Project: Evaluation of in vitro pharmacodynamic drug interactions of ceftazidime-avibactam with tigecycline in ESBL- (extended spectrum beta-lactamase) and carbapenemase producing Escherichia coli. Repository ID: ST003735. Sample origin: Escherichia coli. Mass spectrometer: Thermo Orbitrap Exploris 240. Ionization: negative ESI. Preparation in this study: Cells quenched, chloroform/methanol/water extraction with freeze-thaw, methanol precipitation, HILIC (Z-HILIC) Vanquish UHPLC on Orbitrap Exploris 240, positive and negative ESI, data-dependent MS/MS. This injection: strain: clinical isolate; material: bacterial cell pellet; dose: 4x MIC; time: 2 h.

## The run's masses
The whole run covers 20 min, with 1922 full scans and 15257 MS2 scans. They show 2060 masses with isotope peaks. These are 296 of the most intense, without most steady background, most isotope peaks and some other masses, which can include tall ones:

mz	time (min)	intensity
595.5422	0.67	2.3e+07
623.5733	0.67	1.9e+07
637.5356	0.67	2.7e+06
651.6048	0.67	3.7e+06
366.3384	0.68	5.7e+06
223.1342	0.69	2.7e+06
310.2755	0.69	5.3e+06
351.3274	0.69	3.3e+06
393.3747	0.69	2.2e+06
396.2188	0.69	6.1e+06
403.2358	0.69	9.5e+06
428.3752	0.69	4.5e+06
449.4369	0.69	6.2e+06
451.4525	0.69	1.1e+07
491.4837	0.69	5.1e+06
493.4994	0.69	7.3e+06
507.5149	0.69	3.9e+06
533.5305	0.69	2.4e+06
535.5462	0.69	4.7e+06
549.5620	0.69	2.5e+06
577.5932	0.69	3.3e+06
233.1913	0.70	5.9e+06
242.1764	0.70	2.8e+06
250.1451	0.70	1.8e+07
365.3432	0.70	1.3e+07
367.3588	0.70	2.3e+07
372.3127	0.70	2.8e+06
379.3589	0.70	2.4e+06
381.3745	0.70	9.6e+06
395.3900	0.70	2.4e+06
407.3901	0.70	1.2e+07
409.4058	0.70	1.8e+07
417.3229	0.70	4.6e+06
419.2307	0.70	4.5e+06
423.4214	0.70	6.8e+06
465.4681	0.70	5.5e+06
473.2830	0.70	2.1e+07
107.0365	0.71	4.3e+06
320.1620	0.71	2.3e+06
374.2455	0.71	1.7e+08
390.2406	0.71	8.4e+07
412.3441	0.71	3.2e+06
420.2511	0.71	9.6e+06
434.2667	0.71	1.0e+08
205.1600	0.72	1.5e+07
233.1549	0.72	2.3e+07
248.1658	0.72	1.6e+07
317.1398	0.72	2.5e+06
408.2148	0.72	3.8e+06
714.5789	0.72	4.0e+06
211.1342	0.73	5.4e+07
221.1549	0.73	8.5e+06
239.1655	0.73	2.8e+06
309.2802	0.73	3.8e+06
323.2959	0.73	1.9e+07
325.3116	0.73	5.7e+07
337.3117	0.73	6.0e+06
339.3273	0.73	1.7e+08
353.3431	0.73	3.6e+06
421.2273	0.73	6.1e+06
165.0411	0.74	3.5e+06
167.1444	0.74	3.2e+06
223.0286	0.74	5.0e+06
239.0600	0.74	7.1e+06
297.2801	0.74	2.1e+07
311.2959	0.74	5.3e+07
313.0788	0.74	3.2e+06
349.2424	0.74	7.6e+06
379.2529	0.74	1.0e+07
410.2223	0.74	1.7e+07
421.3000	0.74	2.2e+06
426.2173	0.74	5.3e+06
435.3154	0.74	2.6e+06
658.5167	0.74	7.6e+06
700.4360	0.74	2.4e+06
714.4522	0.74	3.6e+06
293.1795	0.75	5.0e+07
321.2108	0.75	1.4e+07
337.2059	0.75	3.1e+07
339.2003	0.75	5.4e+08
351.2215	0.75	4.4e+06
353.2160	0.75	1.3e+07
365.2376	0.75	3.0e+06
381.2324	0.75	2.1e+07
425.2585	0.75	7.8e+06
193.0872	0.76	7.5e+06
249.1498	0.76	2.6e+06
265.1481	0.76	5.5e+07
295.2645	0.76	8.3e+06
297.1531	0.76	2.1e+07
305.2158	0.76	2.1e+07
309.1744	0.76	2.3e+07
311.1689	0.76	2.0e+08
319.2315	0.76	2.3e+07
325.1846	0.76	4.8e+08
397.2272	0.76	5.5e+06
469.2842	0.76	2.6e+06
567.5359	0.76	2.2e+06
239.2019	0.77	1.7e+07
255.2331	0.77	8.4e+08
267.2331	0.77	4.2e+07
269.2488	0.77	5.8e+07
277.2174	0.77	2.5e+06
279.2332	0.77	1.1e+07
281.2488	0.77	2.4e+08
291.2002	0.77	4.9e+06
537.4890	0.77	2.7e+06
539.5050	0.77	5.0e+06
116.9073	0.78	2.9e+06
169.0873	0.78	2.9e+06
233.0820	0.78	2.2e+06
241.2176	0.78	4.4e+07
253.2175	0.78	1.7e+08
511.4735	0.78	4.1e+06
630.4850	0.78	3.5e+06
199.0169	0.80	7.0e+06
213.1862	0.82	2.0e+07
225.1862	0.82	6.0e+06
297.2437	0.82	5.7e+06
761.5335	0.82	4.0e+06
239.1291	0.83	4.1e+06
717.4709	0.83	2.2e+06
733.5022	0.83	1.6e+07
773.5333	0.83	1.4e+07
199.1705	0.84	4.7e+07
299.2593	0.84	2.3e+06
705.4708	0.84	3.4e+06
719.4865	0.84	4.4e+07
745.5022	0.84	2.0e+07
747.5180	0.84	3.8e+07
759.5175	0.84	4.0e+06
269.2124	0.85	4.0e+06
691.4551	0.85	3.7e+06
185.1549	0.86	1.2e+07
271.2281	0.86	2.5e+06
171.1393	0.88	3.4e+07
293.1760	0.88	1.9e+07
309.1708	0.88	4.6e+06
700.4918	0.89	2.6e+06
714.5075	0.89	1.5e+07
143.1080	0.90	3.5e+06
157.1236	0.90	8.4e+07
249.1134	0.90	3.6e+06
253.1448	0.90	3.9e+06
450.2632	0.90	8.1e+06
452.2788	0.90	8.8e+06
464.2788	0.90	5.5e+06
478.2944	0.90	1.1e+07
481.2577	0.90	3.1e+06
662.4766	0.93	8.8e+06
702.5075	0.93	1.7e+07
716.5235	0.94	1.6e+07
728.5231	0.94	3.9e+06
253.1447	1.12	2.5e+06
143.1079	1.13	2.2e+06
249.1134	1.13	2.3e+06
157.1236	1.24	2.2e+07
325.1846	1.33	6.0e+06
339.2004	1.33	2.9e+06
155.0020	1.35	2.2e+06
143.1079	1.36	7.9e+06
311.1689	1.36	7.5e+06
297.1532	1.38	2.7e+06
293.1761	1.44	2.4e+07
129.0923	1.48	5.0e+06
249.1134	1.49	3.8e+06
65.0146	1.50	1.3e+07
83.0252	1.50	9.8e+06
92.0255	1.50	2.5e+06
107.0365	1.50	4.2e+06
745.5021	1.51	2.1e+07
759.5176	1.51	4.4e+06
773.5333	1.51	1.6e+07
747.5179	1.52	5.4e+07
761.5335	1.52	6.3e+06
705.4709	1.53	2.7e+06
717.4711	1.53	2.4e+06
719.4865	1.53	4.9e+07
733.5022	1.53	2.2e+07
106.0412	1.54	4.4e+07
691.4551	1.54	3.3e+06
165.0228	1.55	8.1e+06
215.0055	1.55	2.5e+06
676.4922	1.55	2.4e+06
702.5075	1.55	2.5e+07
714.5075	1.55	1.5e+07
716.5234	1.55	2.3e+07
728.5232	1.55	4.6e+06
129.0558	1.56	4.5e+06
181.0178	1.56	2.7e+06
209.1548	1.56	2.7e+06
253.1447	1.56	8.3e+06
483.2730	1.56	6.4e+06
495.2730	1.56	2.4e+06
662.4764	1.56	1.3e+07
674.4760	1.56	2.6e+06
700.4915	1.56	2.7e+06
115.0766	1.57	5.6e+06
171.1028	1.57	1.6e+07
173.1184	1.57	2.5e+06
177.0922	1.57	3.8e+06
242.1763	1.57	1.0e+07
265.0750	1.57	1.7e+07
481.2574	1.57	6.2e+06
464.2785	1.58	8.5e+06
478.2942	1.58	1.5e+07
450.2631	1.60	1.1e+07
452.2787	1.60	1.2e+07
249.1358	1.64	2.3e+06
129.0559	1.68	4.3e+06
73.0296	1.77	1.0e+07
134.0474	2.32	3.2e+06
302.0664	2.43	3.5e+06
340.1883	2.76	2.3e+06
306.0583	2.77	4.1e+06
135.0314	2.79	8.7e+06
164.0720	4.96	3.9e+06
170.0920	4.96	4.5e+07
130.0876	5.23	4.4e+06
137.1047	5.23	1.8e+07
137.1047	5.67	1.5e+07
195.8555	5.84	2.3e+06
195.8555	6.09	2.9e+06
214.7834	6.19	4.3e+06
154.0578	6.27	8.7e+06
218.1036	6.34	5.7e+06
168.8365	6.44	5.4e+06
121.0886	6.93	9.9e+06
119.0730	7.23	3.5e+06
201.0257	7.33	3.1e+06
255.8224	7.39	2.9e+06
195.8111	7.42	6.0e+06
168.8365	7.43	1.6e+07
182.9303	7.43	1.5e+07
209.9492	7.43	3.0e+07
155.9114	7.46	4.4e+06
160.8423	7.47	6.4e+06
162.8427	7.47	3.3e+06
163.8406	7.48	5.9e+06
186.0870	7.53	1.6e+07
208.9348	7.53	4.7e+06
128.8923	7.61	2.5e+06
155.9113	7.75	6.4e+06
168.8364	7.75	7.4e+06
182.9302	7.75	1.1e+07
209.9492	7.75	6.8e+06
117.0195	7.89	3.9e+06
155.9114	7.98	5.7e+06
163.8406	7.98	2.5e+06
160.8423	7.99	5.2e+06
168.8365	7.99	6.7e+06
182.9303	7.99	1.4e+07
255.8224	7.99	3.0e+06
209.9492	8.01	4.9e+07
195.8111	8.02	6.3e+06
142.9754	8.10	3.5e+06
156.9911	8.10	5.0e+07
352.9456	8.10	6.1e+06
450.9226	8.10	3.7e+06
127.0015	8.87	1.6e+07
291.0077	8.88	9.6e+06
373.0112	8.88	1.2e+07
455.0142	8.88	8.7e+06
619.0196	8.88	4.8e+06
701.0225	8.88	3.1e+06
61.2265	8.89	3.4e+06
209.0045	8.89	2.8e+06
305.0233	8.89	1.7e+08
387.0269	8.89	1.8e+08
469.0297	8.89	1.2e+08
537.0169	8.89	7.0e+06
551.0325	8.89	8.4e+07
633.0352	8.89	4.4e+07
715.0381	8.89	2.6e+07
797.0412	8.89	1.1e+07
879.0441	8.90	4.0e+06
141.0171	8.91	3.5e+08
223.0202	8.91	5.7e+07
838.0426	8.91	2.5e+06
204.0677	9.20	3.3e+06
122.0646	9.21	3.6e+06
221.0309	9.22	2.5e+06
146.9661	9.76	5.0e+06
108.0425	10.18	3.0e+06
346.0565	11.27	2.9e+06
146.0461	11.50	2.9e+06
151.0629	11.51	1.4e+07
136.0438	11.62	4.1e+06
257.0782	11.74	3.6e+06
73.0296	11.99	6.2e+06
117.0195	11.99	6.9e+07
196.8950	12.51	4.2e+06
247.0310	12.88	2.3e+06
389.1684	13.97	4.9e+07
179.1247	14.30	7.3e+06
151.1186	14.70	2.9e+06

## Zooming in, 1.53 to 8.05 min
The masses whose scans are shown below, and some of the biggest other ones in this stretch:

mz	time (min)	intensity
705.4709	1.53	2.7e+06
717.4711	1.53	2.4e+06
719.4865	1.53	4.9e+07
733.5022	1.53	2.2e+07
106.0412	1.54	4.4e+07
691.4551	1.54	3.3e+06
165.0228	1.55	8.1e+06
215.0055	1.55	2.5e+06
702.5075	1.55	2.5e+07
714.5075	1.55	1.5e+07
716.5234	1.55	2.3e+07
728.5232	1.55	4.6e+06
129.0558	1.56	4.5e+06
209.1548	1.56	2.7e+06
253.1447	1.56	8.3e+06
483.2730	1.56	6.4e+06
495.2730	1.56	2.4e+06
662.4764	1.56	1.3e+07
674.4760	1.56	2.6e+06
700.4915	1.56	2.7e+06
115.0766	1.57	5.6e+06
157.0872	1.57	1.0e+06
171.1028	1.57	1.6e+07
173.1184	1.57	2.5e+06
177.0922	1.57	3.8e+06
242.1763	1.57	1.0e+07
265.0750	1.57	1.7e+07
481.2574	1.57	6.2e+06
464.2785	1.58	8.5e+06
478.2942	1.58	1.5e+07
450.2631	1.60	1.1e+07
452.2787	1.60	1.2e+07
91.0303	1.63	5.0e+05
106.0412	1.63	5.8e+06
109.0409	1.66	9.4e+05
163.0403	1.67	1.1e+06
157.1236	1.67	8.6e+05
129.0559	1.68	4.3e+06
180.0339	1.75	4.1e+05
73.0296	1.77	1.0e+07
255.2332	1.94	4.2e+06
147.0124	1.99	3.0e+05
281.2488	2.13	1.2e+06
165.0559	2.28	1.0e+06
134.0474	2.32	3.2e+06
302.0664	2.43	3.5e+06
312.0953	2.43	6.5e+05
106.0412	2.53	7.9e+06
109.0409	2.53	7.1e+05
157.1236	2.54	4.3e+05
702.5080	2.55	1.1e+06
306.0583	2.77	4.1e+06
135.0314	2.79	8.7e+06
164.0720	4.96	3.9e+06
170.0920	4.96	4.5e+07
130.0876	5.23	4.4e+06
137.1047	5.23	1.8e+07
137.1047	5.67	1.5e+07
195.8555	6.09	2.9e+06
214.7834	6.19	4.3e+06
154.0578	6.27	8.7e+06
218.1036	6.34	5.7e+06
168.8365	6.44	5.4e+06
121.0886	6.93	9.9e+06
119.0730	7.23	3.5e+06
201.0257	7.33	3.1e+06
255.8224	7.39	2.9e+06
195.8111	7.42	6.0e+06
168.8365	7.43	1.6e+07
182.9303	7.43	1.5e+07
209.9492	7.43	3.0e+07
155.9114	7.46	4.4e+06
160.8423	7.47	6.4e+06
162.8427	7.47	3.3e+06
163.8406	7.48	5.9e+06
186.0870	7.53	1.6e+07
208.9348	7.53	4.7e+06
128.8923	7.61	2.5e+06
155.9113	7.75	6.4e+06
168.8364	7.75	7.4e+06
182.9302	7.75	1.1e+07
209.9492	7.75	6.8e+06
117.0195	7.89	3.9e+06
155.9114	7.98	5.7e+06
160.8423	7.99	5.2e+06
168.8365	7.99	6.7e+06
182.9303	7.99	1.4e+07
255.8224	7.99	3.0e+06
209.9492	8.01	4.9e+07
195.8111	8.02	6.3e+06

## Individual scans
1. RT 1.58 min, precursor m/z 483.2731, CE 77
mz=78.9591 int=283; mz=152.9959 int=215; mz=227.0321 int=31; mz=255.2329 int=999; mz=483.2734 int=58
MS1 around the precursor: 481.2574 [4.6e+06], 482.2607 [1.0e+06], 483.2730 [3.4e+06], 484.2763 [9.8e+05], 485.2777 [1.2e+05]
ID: Level 3: LPG 16:0 | C22H45O9P | [M-H]-. Branching and the place of the chain on the backbone are not determined.
Assigned peaks:
- 483.2734 C22H44O9P- precursor
- 255.2329 C16H31O2-
- 152.9959 C3H6O5P-
- 78.9591 O3P-

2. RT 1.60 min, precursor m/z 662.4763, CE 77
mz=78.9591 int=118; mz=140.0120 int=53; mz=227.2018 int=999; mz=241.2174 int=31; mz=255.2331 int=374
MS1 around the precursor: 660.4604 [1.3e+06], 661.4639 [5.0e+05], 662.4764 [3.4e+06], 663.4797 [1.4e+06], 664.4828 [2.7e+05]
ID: The fragments point to phosphatidylethanolamine: PE 14:0_16:0, C35H70NO8P, [M-H]-.
Assigned peaks:
- 255.2331 C16H31O2-
- 227.2018 C14H27O2-
- 140.0120 C2H7NO4P-
- 78.9591 O3P-

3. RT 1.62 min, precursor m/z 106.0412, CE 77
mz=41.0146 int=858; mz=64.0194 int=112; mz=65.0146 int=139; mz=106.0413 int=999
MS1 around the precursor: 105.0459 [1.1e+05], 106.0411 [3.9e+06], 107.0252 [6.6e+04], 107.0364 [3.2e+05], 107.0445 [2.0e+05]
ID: Composition C5H4N3-; not identified further. Confidence 1.00.
Assigned peaks:
- 106.0413 C5H4N3- precursor
- 65.0146 C3HN2- (C2H3N lost)
- 64.0194 C4H2N- (CH2N2 lost)

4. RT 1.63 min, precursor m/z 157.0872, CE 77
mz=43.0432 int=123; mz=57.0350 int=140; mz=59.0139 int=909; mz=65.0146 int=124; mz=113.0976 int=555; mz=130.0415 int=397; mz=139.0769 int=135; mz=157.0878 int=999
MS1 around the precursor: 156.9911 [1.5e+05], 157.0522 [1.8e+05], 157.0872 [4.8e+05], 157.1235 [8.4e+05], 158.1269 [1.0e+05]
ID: C8H13O3-; most likely C8H14O3 as [M-H]-. No structure assigned. Confidence 0.90.
Assigned peaks:
- 157.0878 C8H13O3- precursor
- 139.0769 C8H11O2- (H2O lost)
- 113.0976 C7H13O- (CO2 lost)
- 59.0139 C2H3O2- (C6H10O lost)
- 57.0350 C3H5O- (C5H8O2 lost)

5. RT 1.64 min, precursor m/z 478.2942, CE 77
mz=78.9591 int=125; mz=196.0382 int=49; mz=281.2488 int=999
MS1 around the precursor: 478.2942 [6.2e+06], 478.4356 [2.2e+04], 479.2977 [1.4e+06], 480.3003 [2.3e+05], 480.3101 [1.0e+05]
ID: LPE 18:1, C23H46NO7P, [M-H]-; lysophosphatidylethanolamine by its class-specific fragments.
Assigned peaks:
- 281.2488 C18H33O2- (C5H12NO5P lost)
- 196.0382 C5H11NO5P-
- 78.9591 O3P-

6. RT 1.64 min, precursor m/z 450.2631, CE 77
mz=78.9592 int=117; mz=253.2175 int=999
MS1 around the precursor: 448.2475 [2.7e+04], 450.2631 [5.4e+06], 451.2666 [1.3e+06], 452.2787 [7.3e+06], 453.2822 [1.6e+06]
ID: Lipid: LPE 16:1 (C21H42NO7P, [M-H]-).
Assigned peaks:
- 253.2175 C16H29O2- (C5H12NO5P lost)
- 78.9592 O3P-

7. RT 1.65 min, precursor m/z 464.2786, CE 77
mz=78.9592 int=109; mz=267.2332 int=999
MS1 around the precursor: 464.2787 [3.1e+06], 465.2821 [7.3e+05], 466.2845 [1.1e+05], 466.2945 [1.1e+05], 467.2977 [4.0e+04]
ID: [M-H]- of LPE 17:1, C22H44NO7P (rule-based lipid annotation).
Assigned peaks:
- 267.2332 C17H31O2- (C5H12NO5P lost)
- 78.9592 O3P-

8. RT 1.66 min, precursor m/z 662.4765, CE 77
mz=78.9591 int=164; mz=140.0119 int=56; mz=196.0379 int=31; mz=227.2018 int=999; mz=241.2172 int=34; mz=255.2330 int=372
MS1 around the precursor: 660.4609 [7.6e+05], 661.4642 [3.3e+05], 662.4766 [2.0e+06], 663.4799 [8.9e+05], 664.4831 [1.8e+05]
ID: PE 14:0_16:0, C35H70NO8P, [M-H]-; phosphatidylethanolamine by its class-specific fragments.
Assigned peaks:
- 255.2330 C16H31O2-
- 227.2018 C14H27O2-
- 140.0119 C2H7NO4P-
- 78.9591 O3P-

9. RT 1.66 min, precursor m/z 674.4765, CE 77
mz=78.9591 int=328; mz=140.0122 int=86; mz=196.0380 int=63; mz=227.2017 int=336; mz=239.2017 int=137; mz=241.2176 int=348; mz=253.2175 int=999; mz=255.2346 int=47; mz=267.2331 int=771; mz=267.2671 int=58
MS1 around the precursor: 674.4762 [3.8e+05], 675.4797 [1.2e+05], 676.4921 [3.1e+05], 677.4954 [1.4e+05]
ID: Fragments are those of a phosphatidylethanolamine. Mass fits PE 31:1, C36H70NO8P, as [M-H]-.
Assigned peaks:
- 267.2331 C17H31O2-
- 253.2175 C16H29O2-
- 241.2176 C15H29O2-
- 239.2017 C15H27O2-
- 227.2017 C14H27O2-
- 196.0380 C5H11NO5P-
- 140.0122 C2H7NO4P-
- 78.9591 O3P-

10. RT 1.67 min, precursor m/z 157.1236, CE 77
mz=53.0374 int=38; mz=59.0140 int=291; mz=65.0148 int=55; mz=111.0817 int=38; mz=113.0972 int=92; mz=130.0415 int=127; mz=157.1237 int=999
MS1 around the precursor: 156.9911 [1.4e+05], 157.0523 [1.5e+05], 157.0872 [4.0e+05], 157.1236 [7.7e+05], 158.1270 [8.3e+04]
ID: C9H17O2-; most likely C9H18O2 as [M-H]-. No structure assigned. Confidence 0.92.
Candidates for C9H18O2 [M-H]-, with the chance of each:
- 32% 3,5,5-trimethyl-hexanoic acid, CC(CC(=O)O)CC(C)(C)C
- 3% Heptyl acetate, CCCCCCCOC(C)=O
- 65% other
Assigned peaks:
- 157.1237 C9H17O2- precursor
- 113.0972 C7H13O- (C2H4O lost)
- 111.0817 C7H11O- (C2H6O lost)
- 59.0140 C2H3O2- (C7H14 lost)

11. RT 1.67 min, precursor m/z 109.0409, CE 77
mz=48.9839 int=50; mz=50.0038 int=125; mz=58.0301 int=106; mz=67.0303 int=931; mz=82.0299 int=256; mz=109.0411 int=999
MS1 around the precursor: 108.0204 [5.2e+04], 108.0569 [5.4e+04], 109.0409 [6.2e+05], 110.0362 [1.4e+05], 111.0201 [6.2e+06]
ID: C5H5N2O-; most likely C5H6N2O as [M-H]-. No structure assigned. Confidence 0.99.
Candidates for C5H6N2O [M-H]-, with the chance of each:
- 36% N-[(Z)-2-cyanoethenyl]acetamide, CC(=O)NC=CC#N
- 12% N-(1-cyanoethenyl)acetamide, C=C(C#N)NC(C)=O
- 4% 1-Acetylimidazole, CC(=O)n1ccnc1
- 48% other
Assigned peaks:
- 109.0411 C5H5N2O- precursor
- 82.0299 C4H4NO- (HCN lost)
- 67.0303 C3H3N2- (C2H2O lost)
- 50.0038 C3N- (C2H5NO lost)

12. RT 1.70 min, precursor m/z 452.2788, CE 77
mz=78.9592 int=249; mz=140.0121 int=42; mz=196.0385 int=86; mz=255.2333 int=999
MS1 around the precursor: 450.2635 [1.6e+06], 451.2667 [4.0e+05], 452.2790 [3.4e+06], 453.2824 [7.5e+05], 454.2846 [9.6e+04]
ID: lysophosphatidylethanolamine; LPE 16:0; C21H44NO7P; [M-H]-.
Assigned peaks:
- 255.2333 C16H31O2- (C5H12NO5P lost)
- 196.0385 C5H11NO5P-
- 140.0121 C2H7NO4P-
- 78.9592 O3P-

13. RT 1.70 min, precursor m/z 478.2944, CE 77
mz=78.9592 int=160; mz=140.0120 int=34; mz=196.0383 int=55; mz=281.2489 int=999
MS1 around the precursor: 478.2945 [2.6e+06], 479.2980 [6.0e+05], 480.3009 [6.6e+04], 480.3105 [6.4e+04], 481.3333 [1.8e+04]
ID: Level 3: LPE 18:1 | C23H46NO7P | [M-H]-.
Assigned peaks:
- 281.2489 C18H33O2- (C5H12NO5P lost)
- 196.0383 C5H11NO5P-
- 78.9592 O3P-

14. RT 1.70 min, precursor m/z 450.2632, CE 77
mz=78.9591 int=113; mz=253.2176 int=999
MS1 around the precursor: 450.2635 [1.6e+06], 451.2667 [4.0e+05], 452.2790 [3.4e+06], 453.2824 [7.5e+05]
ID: lysophosphatidylethanolamine; LPE 16:1; C21H42NO7P; [M-H]-. The chain is known only by its carbons and double bonds.
Assigned peaks:
- 253.2176 C16H29O2- (C5H12NO5P lost)
- 78.9591 O3P-

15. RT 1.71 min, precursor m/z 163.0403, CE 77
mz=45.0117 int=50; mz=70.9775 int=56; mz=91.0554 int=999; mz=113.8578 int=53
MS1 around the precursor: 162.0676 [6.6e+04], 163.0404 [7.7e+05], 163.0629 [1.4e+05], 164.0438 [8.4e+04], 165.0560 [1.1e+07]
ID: C9H7O3-; most likely C9H8O3 as [M-H]-. No structure assigned. Confidence 0.96.
Candidates for C9H8O3 [M-H]-, with the chance of each:
- 37% Phenylpyruvic acid, O=C(O)C(=O)Cc1ccccc1
- 6% 4-oxatricyclo[5.2.1.02,6]dec-1-ene-3,5-dione, O=C1OC(=O)C2C1=C1CCC2C1
- 3% Methyl benzoylformate, COC(=O)C(=O)c1ccccc1
- 54% other
Assigned peaks:
- 91.0554 C7H7- (C2O3 lost)

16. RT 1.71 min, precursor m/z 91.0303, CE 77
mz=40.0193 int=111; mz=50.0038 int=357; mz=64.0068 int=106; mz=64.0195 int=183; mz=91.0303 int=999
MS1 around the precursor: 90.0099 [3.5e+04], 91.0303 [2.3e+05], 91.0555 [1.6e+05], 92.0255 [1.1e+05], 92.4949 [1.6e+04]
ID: Composition C5H3N2-; not identified further. Confidence 1.00.
Assigned peaks:
- 91.0303 C5H3N2- precursor
- 64.0195 C4H2N- (HCN lost)
- 64.0068 C3N2-•
- 50.0038 C3N- (C2H3N lost)

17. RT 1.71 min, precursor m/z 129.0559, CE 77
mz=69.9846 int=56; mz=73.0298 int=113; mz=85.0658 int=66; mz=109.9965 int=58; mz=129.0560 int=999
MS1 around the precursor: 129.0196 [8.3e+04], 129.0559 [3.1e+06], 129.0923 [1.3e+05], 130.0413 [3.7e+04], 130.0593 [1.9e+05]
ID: Composition C6H9O3-; not identified further. Confidence 0.96.
Candidates for C6H10O3 [M-H]-, with the chance of each:
- 28% 3-hydroxy-2-methylpent-4-enoic acid, C=CC(O)C(C)C(=O)O
- 4% 2-hydroxyprop-2-enyl propanoate, C=C(O)COC(=O)CC
- 68% other
Assigned peaks:
- 129.0560 C6H9O3- precursor
- 85.0658 C5H9O- (CO2 lost)
- 73.0298 C3H5O2- (C3H4O lost)

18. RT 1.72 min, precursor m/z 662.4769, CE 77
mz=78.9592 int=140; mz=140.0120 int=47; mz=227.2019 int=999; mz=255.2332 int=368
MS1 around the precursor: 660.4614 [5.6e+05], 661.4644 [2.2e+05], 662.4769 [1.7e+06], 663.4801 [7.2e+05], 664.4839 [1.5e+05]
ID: [M-H]- of PE 14:0_16:0, C35H70NO8P (rule-based lipid annotation).
Assigned peaks:
- 255.2332 C16H31O2-
- 227.2019 C14H27O2-
- 140.0120 C2H7NO4P-
- 78.9592 O3P-

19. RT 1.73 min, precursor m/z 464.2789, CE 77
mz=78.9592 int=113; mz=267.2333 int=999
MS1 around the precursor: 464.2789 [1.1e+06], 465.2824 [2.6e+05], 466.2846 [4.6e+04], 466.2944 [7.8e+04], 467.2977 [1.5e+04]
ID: Level 3: LPE 17:1 | C22H44NO7P | [M-H]-.
Assigned peaks:
- 267.2333 C17H31O2- (C5H12NO5P lost)
- 78.9592 O3P-

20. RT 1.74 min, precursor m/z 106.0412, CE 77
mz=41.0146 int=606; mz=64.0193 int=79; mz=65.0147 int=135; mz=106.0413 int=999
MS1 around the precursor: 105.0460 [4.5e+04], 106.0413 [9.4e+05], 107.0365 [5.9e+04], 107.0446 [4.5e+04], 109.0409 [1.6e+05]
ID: Composition C5H4N3-; not identified further. Confidence 1.00.
Assigned peaks:
- 106.0413 C5H4N3- precursor
- 65.0147 C3HN2- (C2H3N lost)
- 64.0193 C4H2N- (CH2N2 lost)

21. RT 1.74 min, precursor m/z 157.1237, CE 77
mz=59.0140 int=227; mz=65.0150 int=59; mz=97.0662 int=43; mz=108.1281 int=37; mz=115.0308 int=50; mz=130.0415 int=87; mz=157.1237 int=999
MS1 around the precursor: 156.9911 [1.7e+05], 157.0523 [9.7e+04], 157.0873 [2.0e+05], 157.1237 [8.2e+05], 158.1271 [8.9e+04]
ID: C9H17O2-; most likely C9H18O2 as [M-H]-. No structure assigned. Confidence 0.96.
Candidates for C9H18O2 [M-H]-, with the chance of each:
- 10% 3,5,5-trimethyl-hexanoic acid, CC(CC(=O)O)CC(C)(C)C
- 90% other
Assigned peaks:
- 157.1237 C9H17O2- precursor
- 97.0662 C6H9O- (C3H8O lost)
- 59.0140 C2H3O2- (C7H14 lost)

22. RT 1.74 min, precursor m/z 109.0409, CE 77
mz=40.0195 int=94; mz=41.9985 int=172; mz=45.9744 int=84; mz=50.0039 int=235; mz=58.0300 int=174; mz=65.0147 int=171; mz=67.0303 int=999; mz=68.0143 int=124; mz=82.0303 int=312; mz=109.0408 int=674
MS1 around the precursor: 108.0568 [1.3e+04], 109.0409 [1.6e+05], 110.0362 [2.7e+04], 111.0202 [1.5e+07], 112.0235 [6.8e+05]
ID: C5H5N2O-; most likely C5H6N2O as [M-H]-. No structure assigned. Confidence 0.99.
Candidates for C5H6N2O [M-H]-, with the chance of each:
- 31% N-[(Z)-2-cyanoethenyl]acetamide, CC(=O)NC=CC#N
- 8% N-(1-cyanoethenyl)acetamide, C=C(C#N)NC(C)=O
- 61% other
Assigned peaks:
- 109.0408 C5H5N2O- precursor
- 82.0303 C4H4NO- (HCN lost)
- 68.0143 C3H2NO- (C2H3N lost)
- 67.0303 C3H3N2- (C2H2O lost)
- 65.0147 C3HN2- (C2H4O lost)
- 50.0039 C3N- (C2H5NO lost)
- 41.9985 CNO- (C4H5N lost)
- 40.0195 C2H2N- (C3H3NO lost)

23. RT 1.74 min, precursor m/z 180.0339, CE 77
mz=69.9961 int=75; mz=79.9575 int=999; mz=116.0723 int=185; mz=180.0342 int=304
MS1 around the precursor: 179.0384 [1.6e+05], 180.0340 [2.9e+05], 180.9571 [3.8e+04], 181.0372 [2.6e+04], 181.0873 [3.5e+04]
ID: C5H10NO4S-; most likely C5H11NO4S as [M-H]-. No structure assigned. Confidence 0.90.
Assigned peaks:
- 180.0342 C5H10NO4S- precursor
- 116.0723 C5H10NO2- (O2S lost)

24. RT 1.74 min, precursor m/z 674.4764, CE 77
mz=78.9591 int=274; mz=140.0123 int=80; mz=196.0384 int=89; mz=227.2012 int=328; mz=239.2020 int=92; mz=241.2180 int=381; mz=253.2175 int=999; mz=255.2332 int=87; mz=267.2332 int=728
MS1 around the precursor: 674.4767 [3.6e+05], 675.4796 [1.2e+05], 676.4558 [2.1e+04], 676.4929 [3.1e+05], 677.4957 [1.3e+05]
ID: PE 31:1, C36H70NO8P, [M-H]-; phosphatidylethanolamine by its class-specific fragments.
Assigned peaks:
- 267.2332 C17H31O2-
- 255.2332 C16H31O2-
- 253.2175 C16H29O2-
- 241.2180 C15H29O2-
- 239.2020 C15H27O2-
- 227.2012 C14H27O2-
- 196.0384 C5H11NO5P-
- 140.0123 C2H7NO4P-
- 78.9591 O3P-

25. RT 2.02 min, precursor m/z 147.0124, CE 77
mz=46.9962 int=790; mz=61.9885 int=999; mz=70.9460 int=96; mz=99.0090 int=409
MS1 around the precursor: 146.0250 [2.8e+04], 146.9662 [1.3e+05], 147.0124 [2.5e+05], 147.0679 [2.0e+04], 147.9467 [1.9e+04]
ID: Ion formula probably C5H7O3S-. Confidence 0.78.
Assigned peaks:
- 99.0090 C4H3O3- (CH4S lost)
- 46.9962 CH3S- (C4H4O3 lost)

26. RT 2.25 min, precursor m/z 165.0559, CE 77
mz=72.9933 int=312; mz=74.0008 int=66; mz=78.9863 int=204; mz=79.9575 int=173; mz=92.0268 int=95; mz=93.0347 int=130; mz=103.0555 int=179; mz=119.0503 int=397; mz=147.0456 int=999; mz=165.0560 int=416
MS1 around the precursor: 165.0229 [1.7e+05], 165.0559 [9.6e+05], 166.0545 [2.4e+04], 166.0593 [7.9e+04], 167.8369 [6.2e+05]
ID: [M-H]- of C9H10O3. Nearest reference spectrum 3-phenyllactic acid, O=C(O)C(O)Cc1ccccc1; the fit is partial, so an isomer is as likely. Ambiguous: Tropic acid (O=C(O)C(CO)c1ccccc1) fits too. Class: Phenylpropanoids and polyketides / Phenylpropanoic acids.
Assigned peaks:
- 165.0560 C9H9O3- precursor
- 147.0456 C9H7O2- (H2O lost)
- 119.0503 C8H7O- (CH2O2 lost)
- 103.0555 C8H7- (CH2O3 lost)
- 72.9933 C2HO3- (C7H8 lost)

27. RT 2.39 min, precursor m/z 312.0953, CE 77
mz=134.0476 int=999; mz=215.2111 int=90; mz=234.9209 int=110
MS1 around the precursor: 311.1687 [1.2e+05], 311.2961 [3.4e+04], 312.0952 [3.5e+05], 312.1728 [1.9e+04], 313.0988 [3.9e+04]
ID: Composition C11H14N5O6-; not identified further. Confidence 0.95.
Assigned peaks:
- 134.0476 C5H4N5- (C6H10O6 lost)

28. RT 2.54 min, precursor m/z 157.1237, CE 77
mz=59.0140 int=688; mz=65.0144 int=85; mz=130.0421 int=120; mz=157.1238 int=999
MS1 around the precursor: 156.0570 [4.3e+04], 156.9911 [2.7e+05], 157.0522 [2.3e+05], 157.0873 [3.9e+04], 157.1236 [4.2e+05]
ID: C9H17O2-; most likely C9H18O2 as [M-H]-. No structure assigned. Confidence 0.99.
Candidates for C9H18O2 [M-H]-, with the chance of each:
- 10% 3,5,5-trimethyl-hexanoic acid, CC(CC(=O)O)CC(C)(C)C
- 90% other
Assigned peaks:
- 157.1238 C9H17O2- precursor
- 59.0140 C2H3O2- (C7H14 lost)

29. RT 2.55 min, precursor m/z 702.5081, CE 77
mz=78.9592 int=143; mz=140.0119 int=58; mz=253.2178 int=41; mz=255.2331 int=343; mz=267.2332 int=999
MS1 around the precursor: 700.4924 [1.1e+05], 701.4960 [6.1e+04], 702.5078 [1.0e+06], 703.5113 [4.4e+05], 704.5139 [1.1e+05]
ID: Level 3: PE 16:0_17:1 | C38H74NO8P | [M-H]-.
Assigned peaks:
- 267.2332 C17H31O2-
- 255.2331 C16H31O2-
- 253.2178 C16H29O2-
- 140.0119 C2H7NO4P-
- 78.9592 O3P-

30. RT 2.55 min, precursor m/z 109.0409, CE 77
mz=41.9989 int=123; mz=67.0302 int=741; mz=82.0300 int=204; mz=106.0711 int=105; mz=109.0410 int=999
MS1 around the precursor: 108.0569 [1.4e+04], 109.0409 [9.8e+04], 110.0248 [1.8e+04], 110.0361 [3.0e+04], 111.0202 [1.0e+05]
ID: C5H5N2O-; most likely C5H6N2O as [M-H]-. No structure assigned. Confidence 0.99.
Candidates for C5H6N2O [M-H]-, with the chance of each:
- 9% N-(1-cyanoethenyl)acetamide, C=C(C#N)NC(C)=O
- 9% 1-(1H-pyrazol-4-yl)ethanone, CC(=O)c1cn[nH]c1
- 82% other
Assigned peaks:
- 109.0410 C5H5N2O- precursor
- 82.0300 C4H4NO- (HCN lost)
- 67.0302 C3H3N2- (C2H2O lost)
- 41.9989 CNO- (C4H5N lost)

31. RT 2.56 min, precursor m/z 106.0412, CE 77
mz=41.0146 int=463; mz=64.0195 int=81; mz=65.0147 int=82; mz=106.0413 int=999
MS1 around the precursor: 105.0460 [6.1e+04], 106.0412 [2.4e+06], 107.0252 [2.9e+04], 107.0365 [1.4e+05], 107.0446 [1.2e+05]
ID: Composition C5H4N3-; not identified further. Confidence 1.00.
Assigned peaks:
- 106.0413 C5H4N3- precursor
- 65.0147 C3HN2- (C2H3N lost)
- 64.0195 C4H2N- (CH2N2 lost)

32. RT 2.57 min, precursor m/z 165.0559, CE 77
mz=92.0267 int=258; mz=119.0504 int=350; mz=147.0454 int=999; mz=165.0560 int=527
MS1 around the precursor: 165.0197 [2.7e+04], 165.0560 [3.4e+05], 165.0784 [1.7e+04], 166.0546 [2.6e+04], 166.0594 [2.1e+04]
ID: Composition C9H9O3-; not identified further. Confidence 1.00.
Assigned peaks:
- 165.0560 C9H9O3- precursor
- 147.0454 C9H7O2- (H2O lost)
- 119.0504 C8H7O- (CH2O2 lost)
- 92.0267 C6H4O-•

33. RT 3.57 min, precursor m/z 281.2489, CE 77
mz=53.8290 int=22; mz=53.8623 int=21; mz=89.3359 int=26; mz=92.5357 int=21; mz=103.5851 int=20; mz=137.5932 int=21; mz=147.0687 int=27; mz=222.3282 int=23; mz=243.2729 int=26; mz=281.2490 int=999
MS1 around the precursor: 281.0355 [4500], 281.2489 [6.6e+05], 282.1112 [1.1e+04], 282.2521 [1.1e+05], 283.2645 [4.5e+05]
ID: Composition C18H33O2-; not identified further. This scan alone may not settle the call.

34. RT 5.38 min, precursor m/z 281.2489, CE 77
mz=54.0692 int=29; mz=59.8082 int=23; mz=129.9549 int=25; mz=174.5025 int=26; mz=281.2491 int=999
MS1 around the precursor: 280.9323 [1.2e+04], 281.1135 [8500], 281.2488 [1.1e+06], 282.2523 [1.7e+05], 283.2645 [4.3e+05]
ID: Composition C18H33O2-; not identified further. This scan alone may not settle the call.

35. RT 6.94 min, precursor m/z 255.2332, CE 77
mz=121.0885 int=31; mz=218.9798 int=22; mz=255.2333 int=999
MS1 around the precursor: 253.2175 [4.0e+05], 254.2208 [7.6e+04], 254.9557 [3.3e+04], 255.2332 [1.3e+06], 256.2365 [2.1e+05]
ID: Composition C16H31O2-; not identified further. This scan alone may not settle the call.

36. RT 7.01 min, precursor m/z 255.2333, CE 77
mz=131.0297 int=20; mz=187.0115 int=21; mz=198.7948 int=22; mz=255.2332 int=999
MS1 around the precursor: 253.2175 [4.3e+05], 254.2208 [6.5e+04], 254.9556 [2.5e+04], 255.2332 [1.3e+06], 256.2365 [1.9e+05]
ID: Composition C16H31O2-; not identified further.

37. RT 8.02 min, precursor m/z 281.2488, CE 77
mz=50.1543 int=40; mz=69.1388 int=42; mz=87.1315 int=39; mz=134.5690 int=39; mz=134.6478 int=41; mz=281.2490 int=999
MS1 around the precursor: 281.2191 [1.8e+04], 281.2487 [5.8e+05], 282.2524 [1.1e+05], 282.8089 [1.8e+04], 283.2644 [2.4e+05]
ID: Ion formula probably C18H33O2-. This scan alone may not settle the call.

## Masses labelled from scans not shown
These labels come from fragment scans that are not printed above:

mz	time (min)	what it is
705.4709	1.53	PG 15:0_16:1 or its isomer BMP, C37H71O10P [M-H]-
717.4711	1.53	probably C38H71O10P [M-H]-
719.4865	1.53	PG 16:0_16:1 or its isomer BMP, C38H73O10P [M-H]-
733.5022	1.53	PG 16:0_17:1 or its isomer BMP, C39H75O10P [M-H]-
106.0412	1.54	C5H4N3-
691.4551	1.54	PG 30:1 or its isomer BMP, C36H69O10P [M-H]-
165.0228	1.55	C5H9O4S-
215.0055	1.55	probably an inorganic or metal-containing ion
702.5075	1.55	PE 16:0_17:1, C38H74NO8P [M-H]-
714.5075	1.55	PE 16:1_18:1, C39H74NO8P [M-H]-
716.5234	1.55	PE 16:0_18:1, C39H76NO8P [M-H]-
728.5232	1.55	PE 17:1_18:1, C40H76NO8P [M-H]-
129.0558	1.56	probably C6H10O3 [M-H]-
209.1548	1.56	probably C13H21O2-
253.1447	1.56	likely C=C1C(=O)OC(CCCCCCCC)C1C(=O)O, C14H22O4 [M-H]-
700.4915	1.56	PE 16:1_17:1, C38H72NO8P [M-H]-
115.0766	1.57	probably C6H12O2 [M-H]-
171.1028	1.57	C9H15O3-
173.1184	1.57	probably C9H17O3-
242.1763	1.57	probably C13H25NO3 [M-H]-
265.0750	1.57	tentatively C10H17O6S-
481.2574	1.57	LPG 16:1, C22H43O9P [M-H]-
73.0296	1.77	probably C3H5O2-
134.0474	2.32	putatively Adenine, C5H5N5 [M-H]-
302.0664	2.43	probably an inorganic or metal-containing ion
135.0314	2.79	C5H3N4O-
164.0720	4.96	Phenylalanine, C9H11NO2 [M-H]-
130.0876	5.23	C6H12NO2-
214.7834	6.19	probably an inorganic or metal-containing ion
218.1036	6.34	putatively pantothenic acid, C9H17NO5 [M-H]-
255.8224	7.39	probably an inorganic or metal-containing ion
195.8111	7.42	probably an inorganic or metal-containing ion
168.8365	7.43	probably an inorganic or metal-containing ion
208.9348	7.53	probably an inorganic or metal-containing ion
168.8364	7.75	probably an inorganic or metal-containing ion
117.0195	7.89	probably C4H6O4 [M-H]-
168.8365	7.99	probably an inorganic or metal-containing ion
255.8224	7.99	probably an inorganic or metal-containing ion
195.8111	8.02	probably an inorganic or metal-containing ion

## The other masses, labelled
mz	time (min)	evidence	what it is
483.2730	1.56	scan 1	LPG 16:0, C22H45O9P [M-H]-
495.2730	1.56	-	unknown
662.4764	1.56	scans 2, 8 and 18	PE 14:0_16:0, C35H70NO8P [M-H]-
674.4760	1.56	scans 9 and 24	PE 31:1, C36H70NO8P [M-H]-
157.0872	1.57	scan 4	probably C8H14O3 [M-H]-
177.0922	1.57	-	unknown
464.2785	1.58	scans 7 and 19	LPE 17:1, C22H44NO7P [M-H]-
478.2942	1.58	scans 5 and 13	LPE 18:1, C23H46NO7P [M-H]-
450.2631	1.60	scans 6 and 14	LPE 16:1, C21H42NO7P [M-H]-
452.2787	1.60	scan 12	LPE 16:0, C21H44NO7P [M-H]-
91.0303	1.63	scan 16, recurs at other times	C5H3N2- (perhaps background, or a peak's tail)
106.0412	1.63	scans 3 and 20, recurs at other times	C5H4N3- (perhaps background, or a peak's tail)
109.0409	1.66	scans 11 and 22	probably C5H6N2O [M-H]-
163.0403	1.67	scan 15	probably C9H8O3 [M-H]-
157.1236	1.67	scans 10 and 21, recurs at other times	probably C9H18O2 [M-H]- (perhaps background, or a peak's tail)
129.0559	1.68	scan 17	C6H9O3-
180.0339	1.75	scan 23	probably C5H11NO4S [M-H]-
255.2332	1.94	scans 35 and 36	probably C16H31O2-
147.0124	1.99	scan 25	tentatively C5H7O3S-
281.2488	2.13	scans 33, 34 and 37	probably C18H33O2-
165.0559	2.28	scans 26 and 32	tentatively 3-phenyllactic acid or an isomer, C9H10O3 [M-H]-
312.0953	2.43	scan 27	C11H14N5O6-
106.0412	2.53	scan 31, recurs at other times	C5H4N3- (perhaps background, or a peak's tail)
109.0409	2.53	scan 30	probably C5H6N2O [M-H]-
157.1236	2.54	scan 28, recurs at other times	probably C9H18O2 [M-H]- (perhaps background, or a peak's tail)
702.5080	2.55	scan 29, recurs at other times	PE 16:0_17:1, C38H74NO8P [M-H]- (perhaps background, or a peak's tail)
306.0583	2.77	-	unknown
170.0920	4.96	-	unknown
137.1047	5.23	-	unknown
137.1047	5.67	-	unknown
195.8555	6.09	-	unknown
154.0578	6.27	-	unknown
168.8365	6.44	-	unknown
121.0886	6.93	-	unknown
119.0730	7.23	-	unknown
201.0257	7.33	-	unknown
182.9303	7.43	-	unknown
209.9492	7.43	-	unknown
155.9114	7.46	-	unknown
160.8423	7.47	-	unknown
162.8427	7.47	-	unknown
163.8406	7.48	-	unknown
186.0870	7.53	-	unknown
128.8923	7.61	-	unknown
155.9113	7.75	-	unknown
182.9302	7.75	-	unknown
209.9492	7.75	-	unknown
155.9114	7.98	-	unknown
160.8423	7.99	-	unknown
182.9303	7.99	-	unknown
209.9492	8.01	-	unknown